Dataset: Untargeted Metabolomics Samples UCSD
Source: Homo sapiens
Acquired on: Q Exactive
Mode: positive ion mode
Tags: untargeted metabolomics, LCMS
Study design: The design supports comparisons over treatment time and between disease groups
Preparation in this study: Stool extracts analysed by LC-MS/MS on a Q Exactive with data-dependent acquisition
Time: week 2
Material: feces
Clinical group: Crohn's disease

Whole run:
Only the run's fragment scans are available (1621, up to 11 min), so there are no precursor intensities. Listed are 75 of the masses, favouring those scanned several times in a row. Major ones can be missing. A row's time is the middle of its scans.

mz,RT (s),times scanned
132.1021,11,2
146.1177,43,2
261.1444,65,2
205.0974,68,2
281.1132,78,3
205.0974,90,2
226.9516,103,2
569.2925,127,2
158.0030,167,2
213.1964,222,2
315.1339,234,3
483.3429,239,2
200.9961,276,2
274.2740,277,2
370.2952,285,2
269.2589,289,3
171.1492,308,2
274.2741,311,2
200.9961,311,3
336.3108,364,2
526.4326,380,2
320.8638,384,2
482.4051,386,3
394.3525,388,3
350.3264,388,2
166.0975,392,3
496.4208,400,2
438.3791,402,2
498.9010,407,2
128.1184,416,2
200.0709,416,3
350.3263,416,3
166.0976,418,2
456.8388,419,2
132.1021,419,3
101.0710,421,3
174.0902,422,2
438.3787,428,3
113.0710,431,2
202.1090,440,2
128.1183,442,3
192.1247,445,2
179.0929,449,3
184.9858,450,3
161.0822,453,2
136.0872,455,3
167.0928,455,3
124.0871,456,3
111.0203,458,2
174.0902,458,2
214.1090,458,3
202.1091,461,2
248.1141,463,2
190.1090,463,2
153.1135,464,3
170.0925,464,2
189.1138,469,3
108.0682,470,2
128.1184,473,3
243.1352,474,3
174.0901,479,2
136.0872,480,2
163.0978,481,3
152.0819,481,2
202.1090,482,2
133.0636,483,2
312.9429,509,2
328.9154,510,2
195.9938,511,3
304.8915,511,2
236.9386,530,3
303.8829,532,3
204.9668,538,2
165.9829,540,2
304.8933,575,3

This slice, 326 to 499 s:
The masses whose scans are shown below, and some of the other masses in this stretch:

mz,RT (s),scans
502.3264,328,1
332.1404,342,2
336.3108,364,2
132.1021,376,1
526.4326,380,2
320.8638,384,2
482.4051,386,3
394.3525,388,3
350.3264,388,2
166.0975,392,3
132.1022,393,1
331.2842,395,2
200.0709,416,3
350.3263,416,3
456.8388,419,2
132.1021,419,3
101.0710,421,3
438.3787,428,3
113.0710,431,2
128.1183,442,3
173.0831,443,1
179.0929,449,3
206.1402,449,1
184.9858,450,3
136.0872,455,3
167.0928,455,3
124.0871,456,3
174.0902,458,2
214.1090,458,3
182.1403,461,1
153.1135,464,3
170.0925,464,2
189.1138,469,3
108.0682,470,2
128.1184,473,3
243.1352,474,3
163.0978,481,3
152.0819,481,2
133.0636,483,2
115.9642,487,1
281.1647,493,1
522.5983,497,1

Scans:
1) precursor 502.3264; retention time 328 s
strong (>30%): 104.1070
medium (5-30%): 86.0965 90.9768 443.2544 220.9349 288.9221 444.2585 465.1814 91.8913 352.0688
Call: Likely formula C24H50NO6P ([M+Na]+, ion C24H50NNaO6P+). Confidence 0.92. Likely class: Glycerophospholipids. This scan alone may not settle the call.
Assigned peaks: 86.0965 C5H12N+; 104.1070 C5H14NO+; 443.2544 C21H41NaO6P+ loss of C3H9N

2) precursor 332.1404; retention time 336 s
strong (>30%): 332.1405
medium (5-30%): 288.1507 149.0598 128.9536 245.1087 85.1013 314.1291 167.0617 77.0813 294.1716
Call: Likely formula C17H18FN3O3 ([M+H]+, ion C17H19FN3O3+). Confidence 0.99. Likely class: Quinolines and derivatives.
Assigned peaks: 85.1013 C6H13+; 149.0598 C9H9O2+ loss of C8H10FN3O; 167.0617 C8H8FN2O+ loss of C9H11NO2; 245.1087 C14H14FN2O+ loss of C3H5NO2; 288.1507 C16H19FN3O+ loss of CO2; 332.1405 precursor

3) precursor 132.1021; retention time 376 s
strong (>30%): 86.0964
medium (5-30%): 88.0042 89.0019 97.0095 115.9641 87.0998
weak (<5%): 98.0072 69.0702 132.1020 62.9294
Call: Likely formula C6H13NO2 ([M+H]+, ion C6H14NO2+). Confidence 1.00. Likely class: Carboxylic acids and derivatives.
Assigned peaks: 86.0964 C5H12N+ loss of CH2O2; 132.1020 precursor
Ranked candidates for C6H13NO2 [M+H]+: Leucine, CC(C)CC(N)C(=O)O 13%; Isoleucine, CCC(C)C(N)C(=O)O 6%; Norleucine, CCCCC(N)C(=O)O 4%; other 77%

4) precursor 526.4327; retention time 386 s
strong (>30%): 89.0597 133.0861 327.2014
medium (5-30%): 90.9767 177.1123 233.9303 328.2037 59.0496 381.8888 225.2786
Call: Likely formula C27H56O8 ([M+NH4]+, ion C27H60NO8+). Confidence 0.92. Likely class: Organooxygen compounds.
Assigned peaks: 59.0496 C3H7O+; 327.2014 C14H31O8+ loss of C13H29N

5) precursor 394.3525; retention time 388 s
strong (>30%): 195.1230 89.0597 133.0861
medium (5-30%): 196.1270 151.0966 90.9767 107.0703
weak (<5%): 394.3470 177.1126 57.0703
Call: Likely formula C21H44O5 ([M+NH4]+, ion C21H48NO5+). Confidence 0.98. Likely class: Organooxygen compounds.
Assigned peaks: 107.0703 C4H11O3+; 151.0966 C6H15O4+; 195.1230 C8H19O5+ loss of C13H29N
Ranked candidates for C21H44O5 [M+NH4]+: 2-[2-[2-(2-tridecoxyethoxy)ethoxy]ethoxy]ethanol, CCCCCCCCCCCCCOCCOCCOCCOCCO 13%; 2-[2-[2-(2-tridecan-7-yloxyethoxy)ethoxy]ethoxy]ethanol, CCCCCCC(CCCCCC)OCCOCCOCCOCCO 6%; CCCCCCCCCCCC(C)OCCOCCOCCOCCO (in silico) 4%; other 77%

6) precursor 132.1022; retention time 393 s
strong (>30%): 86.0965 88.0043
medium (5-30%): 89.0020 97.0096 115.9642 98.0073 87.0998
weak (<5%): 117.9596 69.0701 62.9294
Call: Likely formula C6H13NO2 ([M+H]+, ion C6H14NO2+). Confidence 0.99. Likely class: Carboxylic acids and derivatives.
Assigned peaks: 86.0965 C5H12N+ loss of CH2O2
Ranked candidates for C6H13NO2 [M+H]+: Leucine, CC(C)CC(N)C(=O)O 13%; Isoleucine, CCC(C)C(N)C(=O)O 6%; Norleucine, CCCCC(N)C(=O)O 4%; other 77%

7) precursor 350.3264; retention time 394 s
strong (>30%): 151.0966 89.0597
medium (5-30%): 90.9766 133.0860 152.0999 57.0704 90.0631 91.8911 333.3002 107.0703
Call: Likely formula C19H40O4 ([M+NH4]+, ion C19H44NO4+). Confidence 0.93. Likely class: Organooxygen compounds.
Assigned peaks: 57.0704 C4H9+; 107.0703 C4H11O3+; 151.0966 C6H15O4+ loss of C13H29N; 333.3002 C19H41O4+ loss of NH3
Ranked candidates for C19H40O4 [M+NH4]+: 2-[2-(2-tridecoxyethoxy)ethoxy]ethanol, CCCCCCCCCCCCCOCCOCCOCCO 50%; 2-[2-(2-tridecan-2-yloxyethoxy)ethoxy]ethanol, CCCCCCCCCCCC(C)OCCOCCOCCO 9%; other 41%

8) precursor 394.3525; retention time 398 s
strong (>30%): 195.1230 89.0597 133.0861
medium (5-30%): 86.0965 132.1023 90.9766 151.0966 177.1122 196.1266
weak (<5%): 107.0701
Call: Ion formula C21H48NO5+; adduct and structure open. Confidence 1.00. Likely class: Organooxygen compounds.
Assigned peaks: 107.0701 C4H11O3+; 151.0966 C6H15O4+; 195.1230 C8H19O5+ loss of C13H29N

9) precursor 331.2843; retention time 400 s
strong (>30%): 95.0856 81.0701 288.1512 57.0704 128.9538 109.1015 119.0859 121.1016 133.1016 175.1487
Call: Likely formula C19H38O4 ([M+H]+, ion C19H39O4+). Confidence 0.99.
Assigned peaks: 57.0704 C4H9+; 81.0701 C6H9+; 95.0856 C7H11+; 109.1015 C8H13+; 119.0859 C9H11+; 121.1016 C9H13+; 133.1016 C10H13+; 175.1487 C13H19+

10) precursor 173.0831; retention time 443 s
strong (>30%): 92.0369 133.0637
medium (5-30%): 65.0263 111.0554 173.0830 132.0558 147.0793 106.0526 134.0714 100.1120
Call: Fragments with one fitting formula: 132.0558 C7H6N3+. No confident formula. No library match.

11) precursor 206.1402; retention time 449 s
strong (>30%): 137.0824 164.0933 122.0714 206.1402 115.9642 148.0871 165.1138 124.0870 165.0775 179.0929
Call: Ion formula probably C10H16N5+. Confidence 0.68.
Assigned peaks: 122.0714 C6H8N3+ loss of C4H8N2; 124.0870 C6H10N3+ loss of C4H6N2; 137.0824 C6H9N4+ loss of C4H7N; 148.0871 C8H10N3+ loss of C2H6N2; 164.0933 C7H10N5+ loss of C3H6; 165.1138 C8H13N4+ loss of C2H3N; 206.1402 precursor

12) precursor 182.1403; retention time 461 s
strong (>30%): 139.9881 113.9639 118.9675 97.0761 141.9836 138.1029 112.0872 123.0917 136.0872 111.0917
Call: Fragments with one fitting formula: 138.1029 C7H12N3+, 136.0872 C7H10N3+, 123.0917 C7H11N2+, 112.0872 C5H10N3+, 111.0917 C6H11N2+, 97.0761 C5H9N2+. No confident formula. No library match.

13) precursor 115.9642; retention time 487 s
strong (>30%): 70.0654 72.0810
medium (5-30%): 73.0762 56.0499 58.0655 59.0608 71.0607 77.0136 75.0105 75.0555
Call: No confident formula. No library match.

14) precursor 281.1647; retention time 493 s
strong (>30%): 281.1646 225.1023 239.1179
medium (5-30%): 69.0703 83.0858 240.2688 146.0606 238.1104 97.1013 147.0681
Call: Reads as inorganic or metal-containing ion. This scan alone may not settle the call. Confidence 0.78.

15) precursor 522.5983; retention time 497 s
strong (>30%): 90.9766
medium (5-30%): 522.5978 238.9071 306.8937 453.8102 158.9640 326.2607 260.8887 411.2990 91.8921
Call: Reads as inorganic or metal-containing ion. Confidence 0.65.

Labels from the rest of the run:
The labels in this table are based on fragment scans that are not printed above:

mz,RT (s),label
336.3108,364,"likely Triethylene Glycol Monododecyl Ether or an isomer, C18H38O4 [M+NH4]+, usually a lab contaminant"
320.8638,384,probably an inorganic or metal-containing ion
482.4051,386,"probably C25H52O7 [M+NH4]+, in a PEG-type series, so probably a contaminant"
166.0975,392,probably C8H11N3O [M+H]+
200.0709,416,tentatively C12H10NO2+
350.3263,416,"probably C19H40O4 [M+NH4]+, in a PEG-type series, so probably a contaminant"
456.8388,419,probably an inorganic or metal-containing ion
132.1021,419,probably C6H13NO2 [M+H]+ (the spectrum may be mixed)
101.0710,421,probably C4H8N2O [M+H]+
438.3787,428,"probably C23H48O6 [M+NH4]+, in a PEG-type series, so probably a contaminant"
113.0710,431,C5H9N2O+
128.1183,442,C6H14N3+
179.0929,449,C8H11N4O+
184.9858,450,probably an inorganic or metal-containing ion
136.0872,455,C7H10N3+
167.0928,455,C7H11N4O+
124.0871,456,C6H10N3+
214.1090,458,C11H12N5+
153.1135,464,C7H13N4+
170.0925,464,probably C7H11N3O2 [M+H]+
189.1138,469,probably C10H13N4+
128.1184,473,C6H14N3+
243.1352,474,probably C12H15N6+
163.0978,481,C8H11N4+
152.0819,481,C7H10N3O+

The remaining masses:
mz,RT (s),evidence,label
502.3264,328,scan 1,probably C24H50NO6P [M+Na]+
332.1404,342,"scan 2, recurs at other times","probably C17H18FN3O3 [M+H]+ (perhaps background, or a peak's tail)"
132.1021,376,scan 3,probably C6H13NO2 [M+H]+
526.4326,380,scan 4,"probably C27H56O8 [M+NH4]+, in a PEG-type series, so probably a contaminant"
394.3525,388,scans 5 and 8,"probably C21H44O5 [M+NH4]+, in a PEG-type series, so probably a contaminant"
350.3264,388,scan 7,"probably C19H40O4 [M+NH4]+, in a PEG-type series, so probably a contaminant"
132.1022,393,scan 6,probably C6H13NO2 [M+H]+
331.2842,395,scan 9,probably C19H38O4 [M+H]+
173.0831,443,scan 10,unknown
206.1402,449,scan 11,tentatively C10H16N5+
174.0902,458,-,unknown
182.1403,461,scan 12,unknown
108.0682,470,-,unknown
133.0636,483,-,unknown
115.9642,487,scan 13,unknown
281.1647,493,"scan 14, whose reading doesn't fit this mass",unknown
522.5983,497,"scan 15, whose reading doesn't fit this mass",unknown